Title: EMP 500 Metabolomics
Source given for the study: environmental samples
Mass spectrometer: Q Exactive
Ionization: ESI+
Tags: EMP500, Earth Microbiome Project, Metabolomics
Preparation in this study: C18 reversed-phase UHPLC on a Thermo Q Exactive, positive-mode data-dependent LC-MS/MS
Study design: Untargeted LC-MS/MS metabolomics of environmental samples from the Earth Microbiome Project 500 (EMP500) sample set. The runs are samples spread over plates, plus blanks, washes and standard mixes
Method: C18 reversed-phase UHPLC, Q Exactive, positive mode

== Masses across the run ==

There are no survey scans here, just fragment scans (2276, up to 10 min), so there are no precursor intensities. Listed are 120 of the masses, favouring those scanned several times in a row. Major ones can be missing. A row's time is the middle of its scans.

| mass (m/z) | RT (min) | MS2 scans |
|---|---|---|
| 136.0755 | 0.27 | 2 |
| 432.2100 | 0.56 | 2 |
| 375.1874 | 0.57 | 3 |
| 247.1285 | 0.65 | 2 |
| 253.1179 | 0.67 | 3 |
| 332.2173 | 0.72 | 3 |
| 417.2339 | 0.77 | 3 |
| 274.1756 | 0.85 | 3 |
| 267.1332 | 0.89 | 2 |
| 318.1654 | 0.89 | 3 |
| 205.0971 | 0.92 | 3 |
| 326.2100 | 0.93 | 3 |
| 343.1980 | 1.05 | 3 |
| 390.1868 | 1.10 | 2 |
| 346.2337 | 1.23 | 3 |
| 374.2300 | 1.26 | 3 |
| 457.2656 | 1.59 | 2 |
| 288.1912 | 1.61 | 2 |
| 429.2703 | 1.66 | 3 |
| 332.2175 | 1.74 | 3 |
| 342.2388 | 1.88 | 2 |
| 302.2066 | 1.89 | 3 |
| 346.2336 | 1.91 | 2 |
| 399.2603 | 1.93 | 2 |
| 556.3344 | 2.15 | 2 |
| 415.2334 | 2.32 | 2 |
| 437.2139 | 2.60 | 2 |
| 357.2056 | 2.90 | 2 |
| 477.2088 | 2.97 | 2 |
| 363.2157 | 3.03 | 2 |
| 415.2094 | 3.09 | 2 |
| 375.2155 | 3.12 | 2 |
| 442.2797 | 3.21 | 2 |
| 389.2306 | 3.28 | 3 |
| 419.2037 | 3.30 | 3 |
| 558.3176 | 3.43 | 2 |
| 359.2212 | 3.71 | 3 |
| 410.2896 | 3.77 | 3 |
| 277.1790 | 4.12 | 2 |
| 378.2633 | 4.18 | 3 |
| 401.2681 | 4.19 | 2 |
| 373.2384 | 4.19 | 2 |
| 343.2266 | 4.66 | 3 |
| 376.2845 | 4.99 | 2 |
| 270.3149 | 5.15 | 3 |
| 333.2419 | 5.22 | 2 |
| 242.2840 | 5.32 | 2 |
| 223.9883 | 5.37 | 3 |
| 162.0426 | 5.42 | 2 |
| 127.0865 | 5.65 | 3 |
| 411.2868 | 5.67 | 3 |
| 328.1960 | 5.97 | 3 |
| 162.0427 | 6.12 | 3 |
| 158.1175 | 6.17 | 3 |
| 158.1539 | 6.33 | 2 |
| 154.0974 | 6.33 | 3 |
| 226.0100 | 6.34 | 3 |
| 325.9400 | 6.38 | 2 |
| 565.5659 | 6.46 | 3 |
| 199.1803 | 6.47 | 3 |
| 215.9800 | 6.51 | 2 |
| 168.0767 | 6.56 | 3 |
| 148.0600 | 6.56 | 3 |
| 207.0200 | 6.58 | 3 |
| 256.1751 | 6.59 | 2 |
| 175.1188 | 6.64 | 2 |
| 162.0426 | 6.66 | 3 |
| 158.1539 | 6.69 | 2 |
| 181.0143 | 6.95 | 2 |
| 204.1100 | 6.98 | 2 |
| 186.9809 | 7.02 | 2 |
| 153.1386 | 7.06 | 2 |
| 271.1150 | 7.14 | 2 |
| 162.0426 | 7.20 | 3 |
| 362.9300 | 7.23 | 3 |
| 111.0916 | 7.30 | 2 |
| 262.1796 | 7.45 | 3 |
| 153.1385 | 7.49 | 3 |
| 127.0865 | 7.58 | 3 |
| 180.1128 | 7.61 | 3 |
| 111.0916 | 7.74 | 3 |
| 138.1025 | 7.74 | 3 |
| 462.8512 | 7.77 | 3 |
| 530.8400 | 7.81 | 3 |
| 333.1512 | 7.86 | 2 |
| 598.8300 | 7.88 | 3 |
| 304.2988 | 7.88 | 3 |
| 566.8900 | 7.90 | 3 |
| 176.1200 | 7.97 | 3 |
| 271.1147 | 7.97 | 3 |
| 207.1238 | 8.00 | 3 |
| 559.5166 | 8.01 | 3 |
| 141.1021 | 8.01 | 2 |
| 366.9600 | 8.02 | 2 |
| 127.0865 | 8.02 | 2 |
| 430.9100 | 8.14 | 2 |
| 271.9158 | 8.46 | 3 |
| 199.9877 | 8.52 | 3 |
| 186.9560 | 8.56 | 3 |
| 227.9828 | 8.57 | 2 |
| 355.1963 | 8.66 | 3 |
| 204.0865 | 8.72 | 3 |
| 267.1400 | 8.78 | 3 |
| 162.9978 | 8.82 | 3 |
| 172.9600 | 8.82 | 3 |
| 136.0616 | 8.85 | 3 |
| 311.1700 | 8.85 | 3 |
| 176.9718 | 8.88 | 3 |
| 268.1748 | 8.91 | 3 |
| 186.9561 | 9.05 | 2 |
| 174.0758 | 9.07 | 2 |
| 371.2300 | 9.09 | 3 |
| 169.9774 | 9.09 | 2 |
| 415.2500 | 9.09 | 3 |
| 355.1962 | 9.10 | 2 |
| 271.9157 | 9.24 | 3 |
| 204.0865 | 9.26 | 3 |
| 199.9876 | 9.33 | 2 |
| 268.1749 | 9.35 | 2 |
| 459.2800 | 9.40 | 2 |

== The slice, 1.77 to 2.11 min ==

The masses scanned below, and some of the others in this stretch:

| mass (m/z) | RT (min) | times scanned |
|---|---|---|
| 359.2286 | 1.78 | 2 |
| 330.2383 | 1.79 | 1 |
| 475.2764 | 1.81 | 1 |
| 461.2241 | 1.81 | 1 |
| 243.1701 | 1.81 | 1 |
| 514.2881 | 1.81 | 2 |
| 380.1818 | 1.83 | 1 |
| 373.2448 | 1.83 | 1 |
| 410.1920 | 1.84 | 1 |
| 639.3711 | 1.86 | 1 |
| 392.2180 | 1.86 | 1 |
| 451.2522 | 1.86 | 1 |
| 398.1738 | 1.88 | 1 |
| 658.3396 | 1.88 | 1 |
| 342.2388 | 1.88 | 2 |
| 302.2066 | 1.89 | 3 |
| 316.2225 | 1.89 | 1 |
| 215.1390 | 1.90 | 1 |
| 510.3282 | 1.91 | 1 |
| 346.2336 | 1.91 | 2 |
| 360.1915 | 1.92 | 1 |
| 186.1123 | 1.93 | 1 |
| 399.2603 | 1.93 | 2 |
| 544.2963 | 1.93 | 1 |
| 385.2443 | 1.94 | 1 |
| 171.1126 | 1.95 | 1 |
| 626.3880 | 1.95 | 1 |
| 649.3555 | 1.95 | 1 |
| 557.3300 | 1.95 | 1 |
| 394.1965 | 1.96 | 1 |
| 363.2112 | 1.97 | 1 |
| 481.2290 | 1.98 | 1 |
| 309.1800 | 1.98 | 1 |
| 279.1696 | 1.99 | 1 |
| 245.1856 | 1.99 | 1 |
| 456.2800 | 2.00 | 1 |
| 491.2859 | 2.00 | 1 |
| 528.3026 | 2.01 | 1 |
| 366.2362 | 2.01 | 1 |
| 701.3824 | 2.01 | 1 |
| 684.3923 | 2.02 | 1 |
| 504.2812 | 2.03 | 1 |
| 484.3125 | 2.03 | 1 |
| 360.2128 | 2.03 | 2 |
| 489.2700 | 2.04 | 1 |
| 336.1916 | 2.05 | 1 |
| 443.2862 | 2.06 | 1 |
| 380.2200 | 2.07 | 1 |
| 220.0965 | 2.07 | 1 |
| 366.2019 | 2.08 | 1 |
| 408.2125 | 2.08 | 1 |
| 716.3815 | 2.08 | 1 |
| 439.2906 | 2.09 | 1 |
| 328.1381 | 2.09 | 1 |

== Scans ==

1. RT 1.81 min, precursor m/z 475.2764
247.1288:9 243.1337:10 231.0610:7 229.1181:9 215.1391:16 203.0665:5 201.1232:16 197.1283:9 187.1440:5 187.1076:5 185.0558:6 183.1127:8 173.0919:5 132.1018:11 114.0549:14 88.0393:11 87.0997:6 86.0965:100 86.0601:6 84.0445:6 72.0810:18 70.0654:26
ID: Likely formula C21H38N4O8 ([M+H]+, ion C21H39N4O8+). Confidence 0.83.
Annotated peaks: 247.1288: C10H19N2O5+; 243.1337: C11H19N2O4+; 231.0610: C8H11N2O6+; 229.1181: C10H17N2O4+; 215.1391: C10H19N2O3+; 203.0665: C7H11N2O5+; 201.1232: C9H17N2O3+; 197.1283: C10H17N2O2+; 187.1440: C9H19N2O2+; 187.1076: C8H15N2O3+; 185.0558: C7H9N2O4+; 183.1127: C9H15N2O2+; 173.0919: C7H13N2O3+; 132.1018: C6H14NO2+; 114.0549: C5H8NO2+; 88.0393: C3H6NO2+; 86.0965: C5H12N+; 86.0601: C4H8NO+; 84.0445: C4H6NO+; 72.0810: C4H10N+; 70.0654: C4H8N+

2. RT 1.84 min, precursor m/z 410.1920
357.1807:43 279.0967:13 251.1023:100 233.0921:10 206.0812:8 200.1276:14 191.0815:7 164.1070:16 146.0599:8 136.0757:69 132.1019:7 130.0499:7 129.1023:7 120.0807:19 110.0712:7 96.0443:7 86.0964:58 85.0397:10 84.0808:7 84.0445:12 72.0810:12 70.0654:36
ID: [M+H]+ of C19H27N3O7; a weak lead is Asp-Tyr-Ile, CCC(C)C(NC(=O)C(Cc1ccc(O)cc1)NC(=O)C(N)CC(=O)O)C(=O)O or something close to it. Confidence 0.50.
Annotated peaks: 279.0967: C13H15N2O5+; 251.1023: C12H15N2O4+; 233.0921: C12H13N2O3+; 206.0812: C11H12NO3+; 200.1276: C10H18NO3+; 191.0815: C10H11N2O2+; 164.1070: C10H14NO+; 146.0599: C9H8NO+; 136.0757: C8H10NO+; 132.1019: C6H14NO2+; 130.0499: C5H8NO3+; 129.1023: C6H13N2O+; 120.0807: C8H10N+; 110.0712: C5H8N3+; 96.0443: C5H6NO+; 86.0964: C5H12N+; 85.0397: C3H5N2O+; 84.0808: C5H10N+; 84.0445: C4H6NO+; 72.0810: C4H10N+; 70.0654: C4H8N+

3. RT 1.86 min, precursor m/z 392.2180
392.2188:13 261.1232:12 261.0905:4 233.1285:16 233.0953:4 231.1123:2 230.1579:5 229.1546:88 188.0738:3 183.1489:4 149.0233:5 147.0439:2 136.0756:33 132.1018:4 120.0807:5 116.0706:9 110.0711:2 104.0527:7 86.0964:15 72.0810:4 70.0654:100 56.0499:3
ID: [M+H]+ of C20H29N3O5; a weak lead is Tyr-Pro-Ile, CCC(C)C(NC(=O)C1CCCN1C(=O)C(N)Cc1ccc(O)cc1)C(=O)O or something close to it. Confidence 0.53.
Annotated peaks: 392.2188: C20H30N3O5+ precursor; 261.1232: C14H17N2O3+; 233.1285: C13H17N2O2+; 233.0953: C17H13O+; 229.1546: C11H21N2O3+; 149.0233: C8H5O3+; 136.0756: C8H10NO+; 120.0807: C8H10N+; 116.0706: C5H10NO2+; 86.0964: C5H12N+; 70.0654: C4H8N+
Candidates for C20H29N3O5 [M+H]+, with the chance of each: Tyr-Pro-Ile, CCC(C)C(NC(=O)C1CCCN1C(=O)C(N)Cc1ccc(O)cc1)C(=O)O 18%; Tyr-Pro-Leu, CC(C)CC(NC(=O)C1CCCN1C(=O)C(N)Cc1ccc(O)cc1)C(=O)O 18%; something else 64%

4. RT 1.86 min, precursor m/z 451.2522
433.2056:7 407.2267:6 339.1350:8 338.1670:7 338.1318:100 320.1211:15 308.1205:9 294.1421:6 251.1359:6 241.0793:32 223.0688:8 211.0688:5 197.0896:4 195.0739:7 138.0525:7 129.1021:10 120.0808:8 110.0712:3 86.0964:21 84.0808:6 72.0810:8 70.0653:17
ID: [2M+Na]+ of C10H18N2O3, probably Dethiobiotin, CC1NC(=O)NC1CCCCCC(=O)O. This ion alone may not settle the call. Confidence 0.72.
Annotated peaks: 407.2267: C18H32N4NaO5+ loss of C2H4O; 338.1318: C13H21N3NaO6+; 320.1211: C13H19N3NaO5+; 308.1205: C12H19N3NaO5+; 294.1421: C12H21N3NaO4+; 241.0793: C8H14N2NaO5+; 223.0688: C8H12N2NaO4+; 211.0688: C7H12N2NaO4+; 195.0739: C7H12N2NaO3+; 138.0525: C5H9NNaO2+; 129.1021: C6H13N2O+ from *CCC1NC(=O)NC1C; 120.0808: C8H10N+; 86.0964: C5H12N+; 84.0808: C5H10N+; 72.0810: C4H10N+; 70.0653: C4H8N+

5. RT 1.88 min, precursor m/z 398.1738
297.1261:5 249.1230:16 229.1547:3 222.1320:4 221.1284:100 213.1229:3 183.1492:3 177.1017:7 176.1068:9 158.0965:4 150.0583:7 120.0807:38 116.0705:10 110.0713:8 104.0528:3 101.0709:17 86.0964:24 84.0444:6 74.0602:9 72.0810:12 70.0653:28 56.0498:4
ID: [M+H]+ of C18H27N3O5S; a weak lead is Thr-Phe-Met, CSCCC(NC(=O)C(Cc1ccccc1)NC(=O)C(N)C(C)O)C(=O)O or something close to it. Confidence 0.63.
Annotated peaks: 297.1261: C14H21N2O3S+; 249.1230: C13H17N2O3+; 221.1284: C12H17N2O2+; 177.1017: C10H13N2O+; 176.1068: C11H14NO+; 158.0965: C11H12N+; 150.0583: C5H12NO2S+; 120.0807: C8H10N+; 116.0705: C5H10NO2+; 110.0713: C5H8N3+; 101.0709: C4H9N2O+; 86.0964: C5H12N+; 84.0444: C4H6NO+; 74.0602: C3H8NO+; 72.0810: C4H10N+; 70.0653: C4H8N+

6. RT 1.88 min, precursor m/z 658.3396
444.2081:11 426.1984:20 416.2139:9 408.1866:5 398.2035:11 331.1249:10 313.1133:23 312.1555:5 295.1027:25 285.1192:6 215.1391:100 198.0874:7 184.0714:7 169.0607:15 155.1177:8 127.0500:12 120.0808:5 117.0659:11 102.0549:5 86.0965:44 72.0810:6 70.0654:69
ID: Likely formula C28H47N7O11 ([M+H]+, ion C28H48N7O11+). Confidence 0.90.
Annotated peaks: 444.2081: C18H30N5O8+; 331.1249: C12H19N4O7+; 285.1192: C11H17N4O5+; 215.1391: C10H19N2O3+; 198.0874: C8H12N3O3+; 184.0714: C7H10N3O3+; 169.0607: C7H9N2O3+; 155.1177: C8H15N2O+; 127.0500: C5H7N2O2+; 120.0808: C8H10N+; 117.0659: C4H9N2O2+; 102.0549: C4H8NO2+; 86.0965: C5H12N+; 72.0810: C4H10N+; 70.0654: C4H8N+

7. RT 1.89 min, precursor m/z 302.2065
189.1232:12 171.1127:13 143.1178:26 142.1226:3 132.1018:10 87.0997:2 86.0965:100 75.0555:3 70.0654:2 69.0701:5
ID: Likely formula C14H27N3O4 ([M+H]+, ion C14H28N3O4+). Confidence 0.98.
Annotated peaks: 189.1232: C8H17N2O3+; 171.1127: C8H15N2O2+; 143.1178: C7H15N2O+; 132.1018: C6H14NO2+; 86.0965: C5H12N+; 69.0701: C5H9+
Candidates for C14H27N3O4 [M+H]+, with the chance of each: Gly-Ile-Ile, CCC(C)C(NC(=O)C(NC(=O)CN)C(C)CC)C(=O)O 17%; Gly-Leu-Ile, CCC(C)C(NC(=O)C(CC(C)C)NC(=O)CN)C(=O)O 5%; Gly-Ile-Leu, CCC(C)C(NC(=O)CN)C(=O)NC(CC(C)C)C(=O)O 4%; something else 74%

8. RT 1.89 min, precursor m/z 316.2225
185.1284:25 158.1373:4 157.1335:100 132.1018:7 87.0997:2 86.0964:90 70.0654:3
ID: Likely formula C15H29N3O4 ([M+H]+, ion C15H30N3O4+). Confidence 1.00.
Annotated peaks: 185.1284: C9H17N2O2+; 157.1335: C8H17N2O+; 132.1018: C6H14NO2+; 86.0964: C5H12N+
Candidates for C15H29N3O4 [M+H]+, with the chance of each: Ala-Ile-Ile, CCC(C)C(NC(=O)C(NC(=O)C(C)N)C(C)CC)C(=O)O 8%; Ala-Ile-Leu, CCC(C)C(NC(=O)C(C)N)C(=O)NC(CC(C)C)C(=O)O 6%; Ala-Leu-Ile, CCC(C)C(NC(=O)C(CC(C)C)NC(=O)C(C)N)C(=O)O 5%; Ala-Leu-Leu, CC(C)CC(NC(=O)C(CC(C)C)NC(=O)C(C)N)C(=O)O 3%; something else 78%

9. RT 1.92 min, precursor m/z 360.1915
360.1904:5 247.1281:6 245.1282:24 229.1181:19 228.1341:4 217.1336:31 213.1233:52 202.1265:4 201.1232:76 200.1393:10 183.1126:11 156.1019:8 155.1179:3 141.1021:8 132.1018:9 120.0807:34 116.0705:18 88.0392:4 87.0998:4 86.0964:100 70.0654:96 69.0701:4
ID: Likely Phe-Pro-Pro, NC(Cc1ccccc1)C(=O)N1CCCC1C(=O)N1CCCC1C(=O)O or a close isomer (C19H25N3O4, [M+H]+). Confidence 0.72. Class: Polypeptides.
Annotated peaks: 360.1904: C19H26N3O4+ precursor; 245.1282: C14H17N2O2+; 229.1181: C10H17N2O4+; 228.1341: C10H18N3O3+; 217.1336: C13H17N2O+; 213.1233: C10H17N2O3+; 201.1232: C9H17N2O3+; 200.1393: C9H18N3O2+; 183.1126: C9H15N2O2+; 156.1019: C8H14NO2+; 141.1021: C7H13N2O+; 132.1018: C6H14NO2+; 120.0807: C8H10N+; 116.0705: C5H10NO2+; 86.0964: C5H12N+; 70.0654: C4H8N+; 69.0701: C5H9+

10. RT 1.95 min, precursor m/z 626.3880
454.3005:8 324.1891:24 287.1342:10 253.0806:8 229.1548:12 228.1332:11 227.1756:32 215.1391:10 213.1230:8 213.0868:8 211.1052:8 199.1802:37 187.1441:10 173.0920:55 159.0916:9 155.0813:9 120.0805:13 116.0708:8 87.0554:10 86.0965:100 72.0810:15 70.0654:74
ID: Low-mass fragments fit 173.0920 C7H13N2O3+, 159.0916 C10H11N2+, 155.0813 C7H11N2O2+, 120.0805 C8H10N+, 116.0708 C5H10NO2+, 87.0554 C3H7N2O+, 86.0965 C5H12N+, 72.0810 C4H10N+, 70.0654 C4H8N+. Often a marker: 86.0965 (leucine or isoleucine immonium), 70.0654 (proline immonium); isomers are possible. No formula scored well. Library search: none.

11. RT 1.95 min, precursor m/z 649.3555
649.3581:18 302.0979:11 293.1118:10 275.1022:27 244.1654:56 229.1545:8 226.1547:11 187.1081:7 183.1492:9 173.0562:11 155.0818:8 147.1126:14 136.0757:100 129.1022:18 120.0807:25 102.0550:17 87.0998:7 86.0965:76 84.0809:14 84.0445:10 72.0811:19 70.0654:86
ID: Likely formula C31H48N6O9 ([M+H]+, ion C31H49N6O9+). Confidence 0.77.
Annotated peaks: 649.3581: C31H49N6O9+ precursor; 302.0979: C11H16N3O7+; 275.1022: C14H15N2O4+; 244.1654: C11H22N3O3+; 229.1545: C11H21N2O3+; 226.1547: C11H20N3O2+; 187.1081: C8H15N2O3+; 183.1492: C10H19N2O+; 155.0818: C7H11N2O2+; 147.1126: C6H15N2O2+; 136.0757: C8H10NO+; 129.1022: C6H13N2O+; 120.0807: C8H10N+; 102.0550: C4H8NO2+; 86.0965: C5H12N+; 84.0809: C5H10N+; 84.0445: C4H6NO+; 72.0811: C4H10N+; 70.0654: C4H8N+
Candidates for C31H48N6O9 [M+H]+, with the chance of each: CCC(C)C(NC(=O)C(CCC(=O)O)NC(=O)C(N)CCCCN)C(=O)N1CCCC1C(=O)NC(Cc1ccc(O)cc1)C(=O)O 8%; CC(C)CC(N)C(=O)NC(CCC(=O)O)C(=O)NC(Cc1ccc(O)cc1)C(=O)N1CCCC1C(=O)NC(CCCCN)C(=O)O (in silico) 5%; CCC(C)C(NC(=O)C(Cc1ccc(O)cc1)NC(=O)C1CCCN1C(=O)C(N)CCC(=O)O)C(=O)NC(CCCCN)C(=O)O 5%; CC(C)CC(NC(=O)C1CCCN1C(=O)C(Cc1ccc(O)cc1)NC(=O)C(N)CCCCN)C(=O)NC(CCC(=O)O)C(=O)O 4%; something else 78%

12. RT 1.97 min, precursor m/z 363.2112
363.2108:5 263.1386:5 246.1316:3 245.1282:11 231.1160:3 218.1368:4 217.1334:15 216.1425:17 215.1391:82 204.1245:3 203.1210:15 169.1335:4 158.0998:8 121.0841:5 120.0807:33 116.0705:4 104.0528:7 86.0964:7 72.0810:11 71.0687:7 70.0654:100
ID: Low-mass fragments fit 120.0807 C8H10N+, 86.0964 C5H12N+, 72.0810 C4H10N+, 70.0654 C4H8N+. Often a marker: 120.0807 (phenylalanine immonium), 70.0654 (proline immonium); isomers are possible. Ranked ion formulas (unconfirmed): C16H31N2O7+, score 0.11. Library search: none.

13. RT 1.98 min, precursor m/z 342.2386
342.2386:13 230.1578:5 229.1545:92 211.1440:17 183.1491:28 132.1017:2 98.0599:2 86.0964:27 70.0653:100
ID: Level 2: diprotin A | C17H31N3O4 | [M+H]+ | CCC(C)C(N)C(=O)N1CCCC1C(=O)NC(C(=O)O)C(C)CC Regioisomers cannot be ruled out by MS2. (Organic acids and derivatives / Carboxylic acids and derivatives).
Annotated peaks: 342.2386: C17H32N3O4+ precursor; 229.1545: C11H21N2O3+; 211.1440: C11H19N2O2+; 183.1491: C10H19N2O+; 132.1017: C6H14NO2+; 98.0599: C5H8NO+; 86.0964: C5H12N+; 70.0653: C4H8N+

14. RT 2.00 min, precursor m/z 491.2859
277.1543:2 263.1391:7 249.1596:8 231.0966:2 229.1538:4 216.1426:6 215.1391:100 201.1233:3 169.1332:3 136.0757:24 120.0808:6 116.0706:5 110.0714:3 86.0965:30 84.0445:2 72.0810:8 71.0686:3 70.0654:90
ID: Ion formula C25H39N4O6+; adduct and structure open. Confidence 0.91.
Annotated peaks: 263.1391: C14H19N2O3+; 249.1596: C14H21N2O2+; 215.1391: C10H19N2O3+; 136.0757: C8H10NO+; 120.0808: C8H10N+; 116.0706: C5H10NO2+; 86.0965: C5H12N+; 72.0810: C4H10N+; 70.0654: C4H8N+

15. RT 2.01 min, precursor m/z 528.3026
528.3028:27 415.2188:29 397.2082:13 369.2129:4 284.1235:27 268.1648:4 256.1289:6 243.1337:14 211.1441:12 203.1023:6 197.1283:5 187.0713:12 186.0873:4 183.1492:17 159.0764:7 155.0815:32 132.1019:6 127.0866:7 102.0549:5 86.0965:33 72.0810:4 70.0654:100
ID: Likely formula C24H41N5O8 ([M+H]+, ion C24H42N5O8+). Confidence 0.97.
Annotated peaks: 528.3028: C24H42N5O8+ precursor; 415.2188: C18H31N4O7+; 397.2082: C18H29N4O6+; 369.2129: C17H29N4O5+; 284.1235: C12H18N3O5+; 268.1648: C13H22N3O3+; 256.1289: C11H18N3O4+; 243.1337: C11H19N2O4+; 211.1441: C11H19N2O2+; 203.1023: C8H15N2O4+; 197.1283: C10H17N2O2+; 187.0713: C7H11N2O4+; 186.0873: C7H12N3O3+; 183.1492: C10H19N2O+; 159.0764: C6H11N2O3+; 155.0815: C7H11N2O2+; 132.1019: C6H14NO2+; 127.0866: C6H11N2O+; 102.0549: C4H8NO2+; 86.0965: C5H12N+; 72.0810: C4H10N+; 70.0654: C4H8N+

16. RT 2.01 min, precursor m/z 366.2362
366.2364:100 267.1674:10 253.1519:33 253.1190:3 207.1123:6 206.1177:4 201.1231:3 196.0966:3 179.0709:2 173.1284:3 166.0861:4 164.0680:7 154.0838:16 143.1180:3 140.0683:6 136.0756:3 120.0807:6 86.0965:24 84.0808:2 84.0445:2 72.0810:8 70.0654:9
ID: Likely formula C17H33N3O4 ([M+Na]+, ion C17H33N3NaO4+). Confidence 0.71.
Annotated peaks: 366.2364: C17H33N3NaO4+ precursor; 267.1674: C12H24N2NaO3+ loss of C5H9NO; 253.1519: C11H22N2NaO3+; 201.1231: C9H17N2O3+; 196.0966: C10H14NO3+; 179.0709: C10H11O3+; 173.1284: C8H17N2O2+; 166.0861: C9H12NO2+; 164.0680: C7H11NNaO2+; 154.0838: C6H13NNaO2+; 143.1180: C7H15N2O+; 140.0683: C5H11NNaO2+; 136.0756: C8H10NO+; 120.0807: C8H10N+; 86.0965: C5H12N+; 84.0808: C5H10N+; 84.0445: C4H6NO+; 72.0810: C4H10N+; 70.0654: C4H8N+

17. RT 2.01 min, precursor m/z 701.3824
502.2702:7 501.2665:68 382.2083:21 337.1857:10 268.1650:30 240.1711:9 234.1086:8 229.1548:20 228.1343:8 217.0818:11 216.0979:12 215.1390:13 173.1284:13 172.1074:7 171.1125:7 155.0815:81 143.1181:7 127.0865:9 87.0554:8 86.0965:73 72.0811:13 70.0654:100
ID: Low-mass fragments fit 173.1284 C8H17N2O2+, 172.1074 C7H14N3O2+, 155.0815 C7H11N2O2+, 143.1181 C7H15N2O+, 127.0865 C6H11N2O+, 87.0554 C3H7N2O+, 86.0965 C5H12N+, 72.0811 C4H10N+, 70.0654 C4H8N+. Often a marker: 86.0965 (leucine or isoleucine immonium), 70.0654 (proline immonium); isomers are possible. Ranked ion formulas (unconfirmed): C39H50FN6O5+, score 0.22. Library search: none.

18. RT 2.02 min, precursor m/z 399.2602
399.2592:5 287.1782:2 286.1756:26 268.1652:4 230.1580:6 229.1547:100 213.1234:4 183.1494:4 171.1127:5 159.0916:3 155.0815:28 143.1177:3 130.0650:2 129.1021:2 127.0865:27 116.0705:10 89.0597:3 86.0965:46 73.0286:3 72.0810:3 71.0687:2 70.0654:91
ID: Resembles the [M+H]+ spectrum of diprotin A (CCC(C)C(N)C(=O)N1CCCC1C(=O)NC(C(=O)O)C(C)CC, m/z 342.2387); the precursor differs by +C2H3NO. So [M+H]+ of C19H34N4O5. The formula is firmer than the structure.
Annotated peaks: 399.2592: C19H35N4O5+ precursor; 286.1756: C13H24N3O4+; 268.1652: C13H22N3O3+; 229.1547: C11H21N2O3+; 183.1494: C10H19N2O+; 155.0815: C7H11N2O2+; 143.1177: C7H15N2O+; 129.1021: C6H13N2O+; 127.0865: C6H11N2O+; 116.0705: C5H10NO2+; 86.0965: C5H12N+; 72.0810: C4H10N+; 70.0654: C4H8N+

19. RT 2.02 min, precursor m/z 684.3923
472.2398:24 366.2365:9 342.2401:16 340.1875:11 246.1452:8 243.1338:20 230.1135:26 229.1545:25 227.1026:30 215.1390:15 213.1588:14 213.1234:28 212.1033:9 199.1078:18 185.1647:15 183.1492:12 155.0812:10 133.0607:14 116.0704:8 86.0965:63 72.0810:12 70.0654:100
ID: Likely formula C31H53N7O10 ([M+H]+, ion C31H54N7O10+). Confidence 0.91. Class: Carboxylic acids and derivatives.
Annotated peaks: 472.2398: C20H34N5O8+; 243.1338: C11H19N2O4+; 230.1135: C9H16N3O4+; 229.1545: C11H21N2O3+; 227.1026: C10H15N2O4+; 215.1390: C10H19N2O3+; 213.1588: C11H21N2O2+; 213.1234: C10H17N2O3+; 212.1033: C9H14N3O3+; 199.1078: C9H15N2O3+; 185.1647: C10H21N2O+; 183.1492: C10H19N2O+; 155.0812: C7H11N2O2+; 133.0607: C4H9N2O3+; 116.0704: C5H10NO2+; 86.0965: C5H12N+; 72.0810: C4H10N+; 70.0654: C4H8N+

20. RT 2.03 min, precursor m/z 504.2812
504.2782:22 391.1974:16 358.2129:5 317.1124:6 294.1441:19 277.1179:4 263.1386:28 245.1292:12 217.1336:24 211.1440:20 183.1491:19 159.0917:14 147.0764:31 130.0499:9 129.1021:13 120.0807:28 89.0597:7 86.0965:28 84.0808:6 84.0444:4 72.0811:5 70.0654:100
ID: Likely formula C25H37N5O6 ([M+H]+, ion C25H38N5O6+). Confidence 0.97.
Annotated peaks: 504.2782: C25H38N5O6+ precursor; 391.1974: C19H27N4O5+; 358.2129: C20H28N3O3+; 317.1124: C16H17N2O5+; 294.1441: C14H20N3O4+; 263.1386: C14H19N2O3+; 245.1292: C14H17N2O2+; 217.1336: C13H17N2O+; 211.1440: C11H19N2O2+; 183.1491: C10H19N2O+; 159.0917: C10H11N2+; 147.0764: C5H11N2O3+; 130.0499: C5H8NO3+; 129.1021: C6H13N2O+; 120.0807: C8H10N+; 86.0965: C5H12N+; 84.0808: C5H10N+; 72.0811: C4H10N+; 70.0654: C4H8N+
Candidates for C25H37N5O6 [M+H]+, with the chance of each: CC(C)CC(N)C(=O)N1CCCC1C(=O)NC(Cc1ccccc1)C(=O)NC(CCC(N)=O)C(=O)O (in silico) 17%; CCC(C)C(N)C(=O)N1CCCC1C(=O)NC(Cc1ccccc1)C(=O)NC(CCC(N)=O)C(=O)O (in silico) 4%; something else 79%

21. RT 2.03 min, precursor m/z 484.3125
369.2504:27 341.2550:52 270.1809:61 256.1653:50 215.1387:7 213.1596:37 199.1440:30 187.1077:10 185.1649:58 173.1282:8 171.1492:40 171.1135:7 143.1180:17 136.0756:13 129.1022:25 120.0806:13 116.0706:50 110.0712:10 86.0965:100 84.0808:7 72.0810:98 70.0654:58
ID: Likely formula C23H41N5O6 ([M+H]+, ion C23H42N5O6+). Confidence 0.99.
Annotated peaks: 369.2504: C18H33N4O4+; 341.2550: C17H33N4O3+; 270.1809: C13H24N3O3+; 256.1653: C12H22N3O3+; 215.1387: C10H19N2O3+; 213.1596: C11H21N2O2+; 199.1440: C10H19N2O2+; 187.1077: C8H15N2O3+; 185.1649: C10H21N2O+; 173.1282: C8H17N2O2+; 171.1492: C9H19N2O+; 171.1135: C8H15N2O2+; 143.1180: C7H15N2O+; 136.0756: C8H10NO+; 129.1022: C6H13N2O+; 120.0806: C8H10N+; 116.0706: C5H10NO2+; 110.0712: C5H8N3+; 86.0965: C5H12N+; 84.0808: C5H10N+; 72.0810: C4H10N+; 70.0654: C4H8N+
Candidates for C23H41N5O6 [M+H]+, with the chance of each: CCC(C)C(NC(=O)C(N)C(C)C)C(=O)NCC(=O)NC(C(=O)N1CCCC1C(=O)O)C(C)C (in silico) 6%; CCC(C)C(N)C(=O)NC(C(=O)NCC(=O)NC(C(=O)N1CCCC1C(=O)O)C(C)C)C(C)C (in silico) 6%; something else 88%

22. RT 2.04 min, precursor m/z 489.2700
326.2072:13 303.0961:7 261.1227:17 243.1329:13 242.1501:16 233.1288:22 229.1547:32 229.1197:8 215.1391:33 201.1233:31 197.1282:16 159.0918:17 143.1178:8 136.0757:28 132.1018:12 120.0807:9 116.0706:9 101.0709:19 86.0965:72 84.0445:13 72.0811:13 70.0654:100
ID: Likely formula C25H36N4O6 ([M+H]+, ion C25H37N4O6+). Confidence 0.76.
Annotated peaks: 326.2072: C16H28N3O4+; 303.0961: C15H15N2O5+; 261.1227: C14H17N2O3+; 243.1329: C11H19N2O4+; 242.1501: C11H20N3O3+; 233.1288: C13H17N2O2+; 229.1547: C11H21N2O3+; 215.1391: C10H19N2O3+; 201.1233: C9H17N2O3+; 197.1282: C10H17N2O2+; 159.0918: C10H11N2+; 143.1178: C7H15N2O+; 136.0757: C8H10NO+; 132.1018: C6H14NO2+; 120.0807: C8H10N+; 116.0706: C5H10NO2+; 101.0709: C4H9N2O+; 86.0965: C5H12N+; 84.0445: C4H6NO+; 72.0811: C4H10N+; 70.0654: C4H8N+

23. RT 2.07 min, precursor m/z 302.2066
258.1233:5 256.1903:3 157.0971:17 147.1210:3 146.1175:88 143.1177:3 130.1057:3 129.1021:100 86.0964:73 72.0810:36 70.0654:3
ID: Likely formula C14H27N3O4 ([M+H]+, ion C14H28N3O4+). Confidence 0.97.
Annotated peaks: 157.0971: C7H13N2O2+; 146.1175: C7H16NO2+; 129.1021: C6H13N2O+; 86.0964: C5H12N+; 72.0810: C4H10N+

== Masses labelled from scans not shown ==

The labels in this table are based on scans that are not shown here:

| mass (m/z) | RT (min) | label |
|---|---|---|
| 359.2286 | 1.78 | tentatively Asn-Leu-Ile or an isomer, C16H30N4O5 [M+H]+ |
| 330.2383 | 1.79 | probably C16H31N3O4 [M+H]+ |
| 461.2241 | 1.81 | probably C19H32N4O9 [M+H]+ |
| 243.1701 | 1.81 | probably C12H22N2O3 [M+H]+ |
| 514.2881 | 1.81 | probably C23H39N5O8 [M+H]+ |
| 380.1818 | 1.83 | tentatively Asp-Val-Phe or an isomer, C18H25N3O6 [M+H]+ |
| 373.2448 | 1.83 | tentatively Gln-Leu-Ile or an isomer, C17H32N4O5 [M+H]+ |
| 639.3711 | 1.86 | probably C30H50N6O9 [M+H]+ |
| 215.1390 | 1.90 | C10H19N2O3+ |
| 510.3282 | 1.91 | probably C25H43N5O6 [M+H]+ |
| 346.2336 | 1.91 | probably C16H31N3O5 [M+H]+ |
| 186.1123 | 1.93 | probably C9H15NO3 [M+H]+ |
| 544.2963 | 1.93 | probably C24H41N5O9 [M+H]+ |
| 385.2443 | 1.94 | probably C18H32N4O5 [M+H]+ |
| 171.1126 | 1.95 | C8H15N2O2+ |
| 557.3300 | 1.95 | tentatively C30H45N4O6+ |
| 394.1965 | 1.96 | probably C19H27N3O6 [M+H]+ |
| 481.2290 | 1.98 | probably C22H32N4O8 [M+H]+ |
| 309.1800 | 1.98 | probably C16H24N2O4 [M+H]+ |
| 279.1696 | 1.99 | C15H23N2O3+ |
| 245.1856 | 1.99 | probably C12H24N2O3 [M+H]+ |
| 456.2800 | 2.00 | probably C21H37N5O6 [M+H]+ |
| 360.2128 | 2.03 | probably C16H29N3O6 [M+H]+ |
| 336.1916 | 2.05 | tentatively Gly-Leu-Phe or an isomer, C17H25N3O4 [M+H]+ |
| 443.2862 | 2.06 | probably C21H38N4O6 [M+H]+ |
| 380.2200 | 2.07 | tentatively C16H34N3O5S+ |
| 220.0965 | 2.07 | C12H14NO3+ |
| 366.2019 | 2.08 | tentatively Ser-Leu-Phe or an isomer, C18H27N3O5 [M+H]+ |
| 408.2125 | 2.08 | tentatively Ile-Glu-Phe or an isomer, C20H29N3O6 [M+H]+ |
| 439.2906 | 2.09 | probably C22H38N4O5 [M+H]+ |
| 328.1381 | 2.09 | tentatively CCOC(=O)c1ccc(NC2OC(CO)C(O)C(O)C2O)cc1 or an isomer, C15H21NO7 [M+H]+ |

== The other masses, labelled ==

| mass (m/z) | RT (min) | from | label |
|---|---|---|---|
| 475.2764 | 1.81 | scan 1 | probably C21H38N4O8 [M+H]+ |
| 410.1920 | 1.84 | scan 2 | tentatively Asp-Tyr-Ile or an isomer, C19H27N3O7 [M+H]+ |
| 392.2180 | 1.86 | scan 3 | tentatively Tyr-Pro-Ile or an isomer, C20H29N3O5 [M+H]+ |
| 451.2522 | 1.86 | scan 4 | likely Dethiobiotin, C10H18N2O3 [2M+Na]+ |
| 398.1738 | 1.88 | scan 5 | tentatively Thr-Phe-Met or an isomer, C18H27N3O5S [M+H]+ |
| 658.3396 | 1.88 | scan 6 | probably C28H47N7O11 [M+H]+ |
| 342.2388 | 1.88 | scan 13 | putatively diprotin A or an isomer, C17H31N3O4 [M+H]+ |
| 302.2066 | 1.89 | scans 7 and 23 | probably C14H27N3O4 [M+H]+ |
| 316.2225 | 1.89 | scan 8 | probably C15H29N3O4 [M+H]+ |
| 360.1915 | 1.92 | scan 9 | likely Phe-Pro-Pro or an isomer, C19H25N3O4 [M+H]+ |
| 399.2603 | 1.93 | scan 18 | probably C19H34N4O5 [M+H]+ |
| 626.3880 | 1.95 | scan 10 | not assigned |
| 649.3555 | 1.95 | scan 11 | probably C31H48N6O9 [M+H]+ |
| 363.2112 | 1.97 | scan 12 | not assigned |
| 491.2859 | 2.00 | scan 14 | C25H39N4O6+ |
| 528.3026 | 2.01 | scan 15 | probably C24H41N5O8 [M+H]+ |
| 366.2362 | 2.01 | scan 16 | probably C17H33N3O4 [M+Na]+ |
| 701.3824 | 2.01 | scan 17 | not assigned |
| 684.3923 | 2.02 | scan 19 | probably C31H53N7O10 [M+H]+ |
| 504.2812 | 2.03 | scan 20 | probably C25H37N5O6 [M+H]+ |
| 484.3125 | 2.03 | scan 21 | probably C23H41N5O6 [M+H]+ |
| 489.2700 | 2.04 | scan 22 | probably C25H36N4O6 [M+H]+ |
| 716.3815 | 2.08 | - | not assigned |